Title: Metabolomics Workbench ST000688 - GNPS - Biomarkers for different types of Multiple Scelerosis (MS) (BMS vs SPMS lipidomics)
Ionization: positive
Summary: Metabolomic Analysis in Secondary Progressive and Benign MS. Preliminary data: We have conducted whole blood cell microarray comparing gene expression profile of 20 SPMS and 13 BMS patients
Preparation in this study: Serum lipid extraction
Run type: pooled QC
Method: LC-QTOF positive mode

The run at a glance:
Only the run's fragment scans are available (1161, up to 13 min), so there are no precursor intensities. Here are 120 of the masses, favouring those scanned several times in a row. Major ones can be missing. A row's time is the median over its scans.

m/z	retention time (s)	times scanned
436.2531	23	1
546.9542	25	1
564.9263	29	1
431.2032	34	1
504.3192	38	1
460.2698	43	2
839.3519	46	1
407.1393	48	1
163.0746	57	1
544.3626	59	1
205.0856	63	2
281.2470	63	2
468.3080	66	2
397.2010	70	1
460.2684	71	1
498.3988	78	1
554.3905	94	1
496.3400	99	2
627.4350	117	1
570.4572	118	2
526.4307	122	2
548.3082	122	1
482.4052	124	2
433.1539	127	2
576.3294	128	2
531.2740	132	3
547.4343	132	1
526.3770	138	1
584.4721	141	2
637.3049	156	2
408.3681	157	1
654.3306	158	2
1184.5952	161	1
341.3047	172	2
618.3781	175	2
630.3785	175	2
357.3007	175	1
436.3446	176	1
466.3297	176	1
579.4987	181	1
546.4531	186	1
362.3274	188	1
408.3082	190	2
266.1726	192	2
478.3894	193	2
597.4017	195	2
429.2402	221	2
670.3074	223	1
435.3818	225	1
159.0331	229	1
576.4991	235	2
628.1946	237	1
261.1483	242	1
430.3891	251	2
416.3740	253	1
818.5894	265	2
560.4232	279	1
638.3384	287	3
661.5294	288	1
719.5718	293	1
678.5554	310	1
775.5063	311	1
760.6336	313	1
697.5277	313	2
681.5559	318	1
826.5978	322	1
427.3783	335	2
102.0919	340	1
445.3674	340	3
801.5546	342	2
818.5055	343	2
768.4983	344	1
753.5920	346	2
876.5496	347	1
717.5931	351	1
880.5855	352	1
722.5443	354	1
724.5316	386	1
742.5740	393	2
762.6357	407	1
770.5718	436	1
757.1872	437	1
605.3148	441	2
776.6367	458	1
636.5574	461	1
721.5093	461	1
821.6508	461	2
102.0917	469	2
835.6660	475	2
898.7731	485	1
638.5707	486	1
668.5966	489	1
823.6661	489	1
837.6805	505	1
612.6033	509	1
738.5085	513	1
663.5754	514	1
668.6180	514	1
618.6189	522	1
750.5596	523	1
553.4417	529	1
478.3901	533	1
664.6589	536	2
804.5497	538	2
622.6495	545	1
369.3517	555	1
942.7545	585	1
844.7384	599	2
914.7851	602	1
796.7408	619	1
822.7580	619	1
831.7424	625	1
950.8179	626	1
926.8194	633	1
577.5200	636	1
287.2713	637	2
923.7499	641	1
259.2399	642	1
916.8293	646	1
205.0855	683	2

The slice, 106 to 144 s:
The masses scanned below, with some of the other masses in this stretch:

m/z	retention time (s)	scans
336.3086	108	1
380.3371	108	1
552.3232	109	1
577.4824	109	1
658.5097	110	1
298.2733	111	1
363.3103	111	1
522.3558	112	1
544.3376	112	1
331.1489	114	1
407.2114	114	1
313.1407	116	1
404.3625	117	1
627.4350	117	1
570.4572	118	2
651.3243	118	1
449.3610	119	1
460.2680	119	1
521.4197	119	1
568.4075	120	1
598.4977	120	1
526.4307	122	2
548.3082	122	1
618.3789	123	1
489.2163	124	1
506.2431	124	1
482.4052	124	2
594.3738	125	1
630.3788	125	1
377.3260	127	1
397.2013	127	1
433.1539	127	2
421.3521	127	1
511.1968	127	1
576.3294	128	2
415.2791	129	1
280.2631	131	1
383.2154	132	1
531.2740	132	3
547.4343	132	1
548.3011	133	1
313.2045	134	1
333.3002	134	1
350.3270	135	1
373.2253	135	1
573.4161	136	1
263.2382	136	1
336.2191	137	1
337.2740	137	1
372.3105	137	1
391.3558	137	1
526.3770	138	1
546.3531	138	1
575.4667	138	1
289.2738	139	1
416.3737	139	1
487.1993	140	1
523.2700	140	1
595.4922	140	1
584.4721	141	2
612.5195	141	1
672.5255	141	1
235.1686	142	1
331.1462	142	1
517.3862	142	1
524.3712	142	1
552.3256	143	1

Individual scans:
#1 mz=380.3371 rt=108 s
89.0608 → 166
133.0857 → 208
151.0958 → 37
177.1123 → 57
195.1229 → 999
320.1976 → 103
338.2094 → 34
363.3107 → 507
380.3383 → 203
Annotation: [M+NH4]+ of C20H42O5; probably 3,6,9,12-Tetraoxatetracosan-1-ol, CCCCCCCCCCCCOCCOCCOCCOCCO or a near isomer. Estimated probability 0.79. Class: Organooxygen compounds.
Assigned peaks:
- 380.3383 C20H46NO5+ (precursor)
- 363.3107 C20H43O5+ loss of NH3
- 195.1229 C8H19O5+ loss of C12H27N

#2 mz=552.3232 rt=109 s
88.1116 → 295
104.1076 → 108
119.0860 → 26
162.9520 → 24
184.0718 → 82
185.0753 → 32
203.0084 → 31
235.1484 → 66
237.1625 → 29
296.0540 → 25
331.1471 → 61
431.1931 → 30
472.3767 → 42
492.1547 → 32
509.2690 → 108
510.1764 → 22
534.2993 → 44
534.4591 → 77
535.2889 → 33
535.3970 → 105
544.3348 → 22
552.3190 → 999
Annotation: By mass alone: 119.0860 C9H11+, 104.1076 C5H14NO+, 88.1116 C5H14N+. Commonly read as 104.1076 (choline), though other structures fit. No confident formula. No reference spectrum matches.

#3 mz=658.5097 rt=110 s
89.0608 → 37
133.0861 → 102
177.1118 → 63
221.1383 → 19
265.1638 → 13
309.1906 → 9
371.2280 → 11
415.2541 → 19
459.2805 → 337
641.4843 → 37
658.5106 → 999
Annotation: Ion C33H72NO11+, likely [M+NH4]+ of C33H68O11; structure open. Estimated probability 0.71.
Ranked candidates for C33H68O11 [M+NH4]+:
- CCCCCCCCCCCC(C)OCCOCCOCCOCCOCCOCCOCCOCCOCCOCCO (0.28)
- C13-Alcohol-10-ethoxylate, CCCCCCCCCCCCCOCCOCCOCCOCCOCCOCCOCCOCCOCCOCCO (0.10)
- none of these (0.62)
Assigned peaks:
- 658.5106 C33H72NO11+ (precursor)
- 641.4843 C33H69O11+ loss of NH3
- 459.2805 C20H43O11+ loss of C13H29N
- 415.2541 C18H39O10+
- 221.1383 C10H21O5+
- 177.1118 C8H17O4+
- 133.0861 C6H13O3+

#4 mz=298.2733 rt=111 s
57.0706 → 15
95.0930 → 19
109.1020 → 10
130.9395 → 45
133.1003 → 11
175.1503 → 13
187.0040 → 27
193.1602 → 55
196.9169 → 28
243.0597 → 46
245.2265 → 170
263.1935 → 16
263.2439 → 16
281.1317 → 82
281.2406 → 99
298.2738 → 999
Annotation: Tentative composition C18H36NO2+.

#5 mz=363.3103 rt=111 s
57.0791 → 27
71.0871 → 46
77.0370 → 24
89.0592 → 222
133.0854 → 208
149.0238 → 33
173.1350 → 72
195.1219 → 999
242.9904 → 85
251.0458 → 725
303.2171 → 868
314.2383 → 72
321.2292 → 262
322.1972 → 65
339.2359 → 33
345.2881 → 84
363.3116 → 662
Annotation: Comes out with scan 1, and together they fit one molecule, C20H42O5, as [M+NH4]+ there and [M+H]+ here. So this ion is probably C20H43O5+.

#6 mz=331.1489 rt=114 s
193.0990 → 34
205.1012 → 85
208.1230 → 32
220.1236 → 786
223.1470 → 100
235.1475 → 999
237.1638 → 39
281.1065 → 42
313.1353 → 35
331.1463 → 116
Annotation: Candidate ion formulas, none certain: C18H23N2O2S+ 0.09. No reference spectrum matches.

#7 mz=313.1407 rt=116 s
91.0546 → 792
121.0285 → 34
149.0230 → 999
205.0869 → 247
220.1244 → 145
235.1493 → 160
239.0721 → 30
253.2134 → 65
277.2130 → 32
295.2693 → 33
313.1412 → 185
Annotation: By mass alone: 91.0546 C7H7+. Commonly read as 91.0546 (benzyl or tropylium), though other structures fit. Candidate ion formulas, none certain: C17H22NaO4+ 0.14. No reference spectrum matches.

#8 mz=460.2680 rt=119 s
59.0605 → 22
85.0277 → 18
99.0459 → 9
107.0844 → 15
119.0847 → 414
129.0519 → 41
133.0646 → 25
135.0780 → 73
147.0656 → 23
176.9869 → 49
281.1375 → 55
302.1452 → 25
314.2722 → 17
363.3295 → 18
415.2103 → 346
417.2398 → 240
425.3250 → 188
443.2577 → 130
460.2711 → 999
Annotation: Precursor loses C2H7N to 415.2103. By mass alone: 119.0847 C9H11+, 59.0605 C2H7N2+. No confident formula. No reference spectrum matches.

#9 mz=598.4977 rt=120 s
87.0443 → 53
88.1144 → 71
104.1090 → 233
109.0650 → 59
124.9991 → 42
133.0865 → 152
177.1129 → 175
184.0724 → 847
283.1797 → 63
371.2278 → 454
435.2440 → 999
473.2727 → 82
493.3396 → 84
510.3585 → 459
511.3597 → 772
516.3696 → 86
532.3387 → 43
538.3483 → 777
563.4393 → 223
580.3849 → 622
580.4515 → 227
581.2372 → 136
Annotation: By mass alone: 133.0865 C6H13O3+, 109.0650 C7H9O+, 87.0443 C4H7O2+. Commonly read as 133.0865 (polyethylene glycol unit), though other structures fit. No confident formula. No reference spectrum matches.

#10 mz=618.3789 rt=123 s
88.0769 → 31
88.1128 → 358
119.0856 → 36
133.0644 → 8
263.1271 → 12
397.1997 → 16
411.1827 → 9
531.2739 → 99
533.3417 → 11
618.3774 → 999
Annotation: By mass alone: 119.0856 C9H11+, 88.1128 C5H14N+. Candidate ion formulas, none certain: C38H52NO6+ 0.34. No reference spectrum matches.

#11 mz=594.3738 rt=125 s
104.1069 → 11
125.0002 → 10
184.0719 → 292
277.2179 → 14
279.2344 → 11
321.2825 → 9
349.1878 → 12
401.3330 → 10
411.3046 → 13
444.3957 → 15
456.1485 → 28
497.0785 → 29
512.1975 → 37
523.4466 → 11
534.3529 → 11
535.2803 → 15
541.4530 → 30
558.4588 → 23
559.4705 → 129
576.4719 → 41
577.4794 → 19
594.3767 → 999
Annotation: Ion C29H57NO9P+, likely [M+H]+ of C29H56NO9P; structure open. A better scan would help confirm this. Estimated probability 0.70.
Assigned peaks:
- 594.3767 C29H57NO9P+ (precursor)
- 184.0719 C5H15NO4P+

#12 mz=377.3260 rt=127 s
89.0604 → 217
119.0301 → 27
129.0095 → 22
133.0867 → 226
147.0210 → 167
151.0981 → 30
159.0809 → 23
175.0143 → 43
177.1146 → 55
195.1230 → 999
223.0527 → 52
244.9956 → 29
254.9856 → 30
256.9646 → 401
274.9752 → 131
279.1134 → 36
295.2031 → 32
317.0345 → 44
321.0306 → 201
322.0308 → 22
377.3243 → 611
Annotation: Ion C21H45O5+, likely [M+H]+ of C21H44O5; structure open. Estimated probability 0.82.
Ranked candidates for C21H44O5 [M+H]+:
- 2-[2-[2-(2-tridecoxyethoxy)ethoxy]ethoxy]ethanol, CCCCCCCCCCCCCOCCOCCOCCOCCO (0.27)
- none of these (0.73)
Assigned peaks:
- 377.3243 C21H45O5+ (precursor)
- 195.1230 C8H19O5+ loss of C13H26

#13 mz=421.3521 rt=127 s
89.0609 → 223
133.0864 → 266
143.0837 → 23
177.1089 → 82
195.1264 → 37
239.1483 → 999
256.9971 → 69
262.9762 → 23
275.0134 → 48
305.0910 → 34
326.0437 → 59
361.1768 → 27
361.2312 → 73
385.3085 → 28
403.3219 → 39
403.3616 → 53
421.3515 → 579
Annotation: Tentative composition C23H49O6+. Another ion of the same compound would help confirm this. Estimated probability 0.60.
Assigned peaks:
- 421.3515 C23H49O6+ (precursor)
- 239.1483 C10H23O6+ loss of C13H26

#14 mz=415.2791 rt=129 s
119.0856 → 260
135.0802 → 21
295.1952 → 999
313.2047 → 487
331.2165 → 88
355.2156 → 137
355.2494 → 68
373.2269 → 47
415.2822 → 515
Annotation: Elutes with scan 12, and the two masses fit one molecule, C21H44O5, as [M+H]+ there and [M+K]+ here. That would make the ion C21H44KO5+.

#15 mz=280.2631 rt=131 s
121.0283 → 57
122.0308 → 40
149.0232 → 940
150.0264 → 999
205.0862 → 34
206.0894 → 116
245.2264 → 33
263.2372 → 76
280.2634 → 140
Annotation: Tentative composition C18H34NO+. This spectrum alone may not be enough to confirm it. Much of the strong signal is not assigned to this ion.

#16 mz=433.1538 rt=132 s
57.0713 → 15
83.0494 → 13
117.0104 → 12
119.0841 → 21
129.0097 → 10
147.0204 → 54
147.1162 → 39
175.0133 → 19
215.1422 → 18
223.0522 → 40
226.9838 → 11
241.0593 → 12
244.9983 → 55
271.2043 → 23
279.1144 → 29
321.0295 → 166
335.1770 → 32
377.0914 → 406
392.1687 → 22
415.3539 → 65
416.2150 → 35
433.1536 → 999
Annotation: Precursor loses C4H8 to 377.0914. By mass alone: 147.1162 C11H15+. No confident formula. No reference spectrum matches.

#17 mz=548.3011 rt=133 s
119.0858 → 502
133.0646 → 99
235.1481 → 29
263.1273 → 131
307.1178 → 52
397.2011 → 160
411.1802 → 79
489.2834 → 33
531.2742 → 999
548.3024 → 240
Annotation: Ion C33H42NO6+, likely [M+NH4]+ of C33H38O6; structure open. Estimated probability 0.90.
Assigned peaks:
- 548.3024 C33H42NO6+ (precursor)
- 531.2742 C33H39O6+ loss of NH3
- 411.1802 C24H27O6+ loss of C9H15N
- 397.2011 C24H29O5+ loss of C9H13NO
- 307.1178 C16H19O6+
- 263.1273 C15H19O4+
- 133.0646 C9H9O+
- 119.0858 C9H11+

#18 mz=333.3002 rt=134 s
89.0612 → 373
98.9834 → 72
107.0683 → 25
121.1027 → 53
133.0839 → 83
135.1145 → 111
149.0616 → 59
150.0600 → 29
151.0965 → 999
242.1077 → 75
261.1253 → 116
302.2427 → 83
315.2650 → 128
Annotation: Ion C19H41O4+, likely [M+H]+ of C19H40O4; structure open. A better scan would help confirm this. Estimated probability 0.80.
Ranked candidates for C19H40O4 [M+H]+:
- 2-[2-(2-tridecoxyethoxy)ethoxy]ethanol, CCCCCCCCCCCCCOCCOCCOCCO (0.28)
- 2-[2-(2-tridecan-6-yloxyethoxy)ethoxy]ethanol, CCCCCCCC(CCCCC)OCCOCCOCCO (0.03)
- none of these (0.69)
Assigned peaks:
- 151.0965 C6H15O4+ loss of C13H26

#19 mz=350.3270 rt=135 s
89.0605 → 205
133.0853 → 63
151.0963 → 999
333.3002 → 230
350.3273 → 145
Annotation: Appears at about the same time as scan 18, and the two masses fit one molecule, C19H40O4, as [M+H]+ there and [M+NH4]+ here. Tentatively 2-[2-(2-tridecoxyethoxy)ethoxy]ethanol, CCCCCCCCCCCCCOCCOCCOCCO or a related isomer (C19H40O4, [M+NH4]+). Estimated probability 0.51. Class: Organooxygen compounds.
Assigned peaks:
- 350.3273 C19H44NO4+ (precursor)
- 333.3002 C19H41O4+ loss of NH3
- 151.0963 C6H15O4+ loss of C13H29N

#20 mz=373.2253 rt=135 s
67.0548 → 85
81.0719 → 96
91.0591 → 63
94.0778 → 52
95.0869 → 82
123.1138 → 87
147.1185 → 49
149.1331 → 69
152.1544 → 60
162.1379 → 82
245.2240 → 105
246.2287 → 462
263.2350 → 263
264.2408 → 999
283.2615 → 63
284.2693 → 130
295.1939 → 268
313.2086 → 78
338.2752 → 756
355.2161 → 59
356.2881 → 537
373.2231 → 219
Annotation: By mass alone: 149.1331 C11H17+, 67.0548 C5H7+. No confident formula. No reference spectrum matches.

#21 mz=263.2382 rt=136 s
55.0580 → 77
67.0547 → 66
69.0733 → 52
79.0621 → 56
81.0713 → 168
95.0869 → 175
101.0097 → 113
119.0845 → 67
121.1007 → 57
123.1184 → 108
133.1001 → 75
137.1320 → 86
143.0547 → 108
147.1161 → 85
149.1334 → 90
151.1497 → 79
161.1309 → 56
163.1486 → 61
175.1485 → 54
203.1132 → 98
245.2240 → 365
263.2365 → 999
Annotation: Ion formula C18H31O+; adduct and structure open. A better scan would help confirm this.

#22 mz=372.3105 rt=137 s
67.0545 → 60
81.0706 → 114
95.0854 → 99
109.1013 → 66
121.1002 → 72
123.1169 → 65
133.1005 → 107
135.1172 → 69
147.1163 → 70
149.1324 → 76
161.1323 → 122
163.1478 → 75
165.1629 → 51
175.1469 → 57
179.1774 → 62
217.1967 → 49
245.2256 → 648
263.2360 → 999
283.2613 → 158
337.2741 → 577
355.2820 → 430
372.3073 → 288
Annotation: Ion formula C21H42NO4+; adduct and structure open. Estimated probability 1.00. Class: Fatty Acyls.
Assigned peaks:
- 372.3073 C21H42NO4+ (precursor)
- 355.2820 C21H39O4+ loss of NH3
- 337.2741 C21H37O3+ loss of H2O + NH3
- 283.2613 C18H35O2+ loss of C3H7NO2
- 263.2360 C18H31O+
- 245.2256 C18H29+
- 175.1469 C13H19+
- 165.1629 C12H21+
- 163.1478 C12H19+
- 161.1323 C12H17+
- 149.1324 C11H17+
- 147.1163 C11H15+
- 135.1172 C10H15+
- 133.1005 C10H13+
- 123.1169 C9H15+
- 121.1002 C9H13+
- 109.1013 C8H13+
- 95.0854 C7H11+
- 81.0706 C6H9+
- 67.0545 C5H7+

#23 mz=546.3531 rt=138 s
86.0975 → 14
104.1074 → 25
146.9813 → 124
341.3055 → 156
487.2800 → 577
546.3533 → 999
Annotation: Lipid LPC 18:0 (C26H54NO7P, [M+Na]+), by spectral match.
Assigned peaks:
- 546.3533 C26H54NNaO7P+ (precursor)
- 487.2800 C23H45NaO7P+ loss of C3H9N
- 341.3055 C21H41O3+
- 146.9813 C2H5NaO4P+
- 104.1074 C5H14NO+

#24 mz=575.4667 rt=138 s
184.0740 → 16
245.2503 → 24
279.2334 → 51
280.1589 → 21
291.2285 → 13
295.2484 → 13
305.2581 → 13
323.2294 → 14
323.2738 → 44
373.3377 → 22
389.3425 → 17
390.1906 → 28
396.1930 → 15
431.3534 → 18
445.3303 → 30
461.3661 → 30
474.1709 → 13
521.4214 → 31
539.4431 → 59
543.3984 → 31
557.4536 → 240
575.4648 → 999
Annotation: Tentative composition C36H63O5+. Estimated probability 0.80.
Assigned peaks:
- 575.4648 C36H63O5+ (precursor)
- 557.4536 C36H61O4+ loss of H2O
- 539.4431 C36H59O3+ loss of 2 H2O
- 521.4214 C32H57O5+ loss of C4H6
- 445.3303 C28H45O4+ loss of C8H18O
- 431.3534 C28H47O3+ loss of C8H16O2
- 389.3425 C26H45O2+ loss of C10H18O3

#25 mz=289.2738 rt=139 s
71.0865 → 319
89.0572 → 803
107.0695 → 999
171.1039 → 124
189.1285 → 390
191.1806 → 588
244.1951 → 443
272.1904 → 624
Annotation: Tentative composition C17H37O3+.

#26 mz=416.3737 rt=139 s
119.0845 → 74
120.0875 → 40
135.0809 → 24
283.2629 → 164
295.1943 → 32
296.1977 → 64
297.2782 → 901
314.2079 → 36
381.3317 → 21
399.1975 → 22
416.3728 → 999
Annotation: Ion formula C24H50NO4+; adduct and structure open. Estimated probability 0.98.
Assigned peaks:
- 416.3728 C24H50NO4+ (precursor)
- 297.2782 C19H37O2+ loss of C5H13NO2
- 283.2629 C18H35O2+ loss of C6H15NO2
- 119.0845 C9H11+

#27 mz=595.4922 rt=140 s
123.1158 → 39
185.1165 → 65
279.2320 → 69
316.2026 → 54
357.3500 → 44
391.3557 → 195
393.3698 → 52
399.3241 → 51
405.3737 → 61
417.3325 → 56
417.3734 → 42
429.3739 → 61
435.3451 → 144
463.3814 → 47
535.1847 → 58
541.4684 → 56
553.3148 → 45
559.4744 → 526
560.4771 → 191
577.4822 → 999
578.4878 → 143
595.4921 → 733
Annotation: Ion formula C36H67O6+; adduct and structure open. Estimated probability 0.95.
Assigned peaks:
- 595.4921 C36H67O6+ (precursor)
- 577.4822 C36H65O5+ loss of H2O
- 559.4744 C36H63O4+ loss of 2 H2O
- 435.3451 C27H47O4+ loss of C9H20O2
- 417.3734 C28H49O2+ loss of C8H18O4
- 405.3737 C27H49O2+ loss of C9H18O4
- 393.3698 C26H49O2+
- 391.3557 C26H47O2+
- 357.3500 C26H45+
- 279.2320 C18H31O2+
- 185.1165 C10H17O3+

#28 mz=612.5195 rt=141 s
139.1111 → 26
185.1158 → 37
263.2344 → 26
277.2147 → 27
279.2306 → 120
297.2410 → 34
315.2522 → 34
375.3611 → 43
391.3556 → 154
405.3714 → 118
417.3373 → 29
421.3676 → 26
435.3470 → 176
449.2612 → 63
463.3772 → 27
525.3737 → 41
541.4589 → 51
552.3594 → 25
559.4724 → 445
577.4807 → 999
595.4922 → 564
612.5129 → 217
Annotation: Ion C36H70NO6+, likely [M+NH4]+ of C36H66O6; structure open. Estimated probability 0.86.
Assigned peaks:
- 612.5129 C36H70NO6+ (precursor)
- 595.4922 C36H67O6+ loss of NH3
- 577.4807 C36H65O5+ loss of H2O + NH3
- 559.4724 C36H63O4+ loss of 2 H2O + NH3
- 541.4589 C36H61O3+
- 405.3714 C27H49O2+
- 391.3556 C26H47O2+
- 375.3611 C26H47O+
- 279.2306 C18H31O2+

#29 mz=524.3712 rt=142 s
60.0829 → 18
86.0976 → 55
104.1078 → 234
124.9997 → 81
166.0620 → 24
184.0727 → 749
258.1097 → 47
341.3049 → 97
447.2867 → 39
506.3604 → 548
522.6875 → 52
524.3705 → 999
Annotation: Appears at about the same time as scan 23, and together they fit one molecule, C26H54NO7P, as [M+Na]+ there and [M+H]+ here. [M+H]+ of LPC 18:0, C26H54NO7P (rule-based lipid annotation). The spectrum gives chain length, not branching or attachment site.
Assigned peaks:
- 524.3705 C26H55NO7P+ (precursor)
- 506.3604 C26H53NO6P+ loss of H2O
- 447.2867 C23H44O6P+
- 341.3049 C21H41O3+ loss of C5H14NO4P
- 258.1097 C8H21NO6P+
- 184.0727 C5H15NO4P+
- 124.9997 C2H6O4P+
- 104.1078 C5H14NO+

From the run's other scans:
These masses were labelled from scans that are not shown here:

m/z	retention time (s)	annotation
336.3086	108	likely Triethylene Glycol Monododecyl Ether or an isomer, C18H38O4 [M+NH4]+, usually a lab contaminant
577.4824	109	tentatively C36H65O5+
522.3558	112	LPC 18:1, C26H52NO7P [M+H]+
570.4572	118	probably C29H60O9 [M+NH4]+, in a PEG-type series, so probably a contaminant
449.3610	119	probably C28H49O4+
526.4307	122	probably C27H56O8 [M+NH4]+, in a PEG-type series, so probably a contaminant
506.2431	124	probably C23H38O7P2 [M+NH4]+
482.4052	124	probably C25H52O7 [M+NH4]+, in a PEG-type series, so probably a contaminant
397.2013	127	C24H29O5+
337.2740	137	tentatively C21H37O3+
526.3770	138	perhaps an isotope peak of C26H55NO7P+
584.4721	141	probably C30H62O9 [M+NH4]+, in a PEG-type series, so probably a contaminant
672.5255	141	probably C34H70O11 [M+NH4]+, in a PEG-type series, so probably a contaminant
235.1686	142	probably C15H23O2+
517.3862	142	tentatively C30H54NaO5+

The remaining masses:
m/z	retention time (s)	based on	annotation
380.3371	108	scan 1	likely 3,6,9,12-Tetraoxatetracosan-1-ol or an isomer, C20H42O5 [M+NH4]+, usually a lab contaminant
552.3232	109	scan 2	unlabelled
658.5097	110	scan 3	probably C33H68O11 [M+NH4]+
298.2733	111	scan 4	tentatively C18H36NO2+
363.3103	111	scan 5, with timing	probably [M+H]+ of the molecule that gives 380.3371 (likely 3,6,9,12-Tetraoxatetracosan-1-ol or an isomer), usually a lab contaminant
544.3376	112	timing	probably [M+Na]+ of the molecule that gives 522.3558 (LPC 18:1)
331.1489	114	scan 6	unlabelled
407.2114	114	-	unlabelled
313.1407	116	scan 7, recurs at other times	unlabelled (perhaps background, or a peak's tail)
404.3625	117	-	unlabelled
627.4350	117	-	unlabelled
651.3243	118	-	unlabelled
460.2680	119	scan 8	unlabelled
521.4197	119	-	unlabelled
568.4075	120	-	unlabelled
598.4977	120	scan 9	unlabelled
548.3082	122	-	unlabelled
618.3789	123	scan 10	unlabelled
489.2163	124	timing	probably [M+H]+ of the molecule that gives 506.2431 (C23H38O7P2)
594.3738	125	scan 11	probably C29H56NO9P [M+H]+
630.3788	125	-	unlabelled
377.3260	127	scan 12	probably C21H44O5 [M+H]+
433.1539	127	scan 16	unlabelled
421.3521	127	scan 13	tentatively C23H49O6+
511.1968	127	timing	probably [M+Na]+ of the molecule that gives 506.2431 (C23H38O7P2)
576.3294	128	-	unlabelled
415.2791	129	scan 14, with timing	probably [M+K]+ of the molecule that gives 377.3260 (C21H44O5)
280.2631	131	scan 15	tentatively C18H34NO+ (the spectrum may be mixed)
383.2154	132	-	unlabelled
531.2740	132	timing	probably [M+H]+ of the molecule that gives 548.3011 (C33H38O6)
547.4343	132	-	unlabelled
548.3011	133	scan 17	probably C33H38O6 [M+NH4]+
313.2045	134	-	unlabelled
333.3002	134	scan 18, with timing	probably [M+H]+ of the molecule that gives 350.3270 (tentatively 2-[2-(2-tridecoxyethoxy)ethoxy]ethanol or an isomer), usually a lab contaminant
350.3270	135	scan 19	tentatively 2-[2-(2-tridecoxyethoxy)ethoxy]ethanol or an isomer, C19H40O4 [M+NH4]+, usually a lab contaminant
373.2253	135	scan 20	unlabelled
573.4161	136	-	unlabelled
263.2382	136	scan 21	probably C18H31O+
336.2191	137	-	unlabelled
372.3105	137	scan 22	C21H42NO4+
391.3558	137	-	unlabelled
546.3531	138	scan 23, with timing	probably [M+Na]+ of the molecule that gives 524.3712 (LPC 18:0)
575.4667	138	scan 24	tentatively C36H63O5+
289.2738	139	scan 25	tentatively C17H37O3+
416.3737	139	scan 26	C24H50NO4+
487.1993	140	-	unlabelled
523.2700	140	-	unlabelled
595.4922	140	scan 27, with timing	probably [M+H]+ of the molecule that gives 612.5195 (C36H66O6)
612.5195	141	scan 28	probably C36H66O6 [M+NH4]+
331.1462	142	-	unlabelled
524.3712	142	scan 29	LPC 18:0, C26H54NO7P [M+H]+
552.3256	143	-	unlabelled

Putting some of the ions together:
- At 108 s, 2 masses probably come from one molecule, likely 3,6,9,12-Tetraoxatetracosan-1-ol or an isomer (C20H42O5), usually a lab contaminant: 380.3371 [M+NH4]+ and 363.3103 [M+H]+.
- At 112 s, 2 masses probably come from one molecule, LPC 18:1 (C26H52NO7P): 522.3558 [M+H]+ and 544.3376 [M+Na]+.
- At 124 s, 3 masses probably come from one molecule, C23H38O7P2: 506.2431 [M+NH4]+, 489.2163 [M+H]+ and 511.1968 [M+Na]+.
- At 127 s, 2 masses probably come from one molecule, C21H44O5: 377.3260 [M+H]+ and 415.2791 [M+K]+.
- At 133 s, 2 masses probably come from one molecule, C33H38O6: 548.3011 [M+NH4]+ and 531.2740 [M+H]+.
- At 135 s, 2 masses probably come from one molecule, tentatively 2-[2-(2-tridecoxyethoxy)ethoxy]ethanol or an isomer (C19H40O4), usually a lab contaminant: 350.3270 [M+NH4]+ and 333.3002 [M+H]+.
- At 141 s, 2 masses probably come from one molecule, C36H66O6: 612.5195 [M+NH4]+ and 595.4922 [M+H]+.
- At 142 s, 2 masses probably come from one molecule, LPC 18:0 (C26H54NO7P): 524.3712 [M+H]+ and 546.3531 [M+Na]+.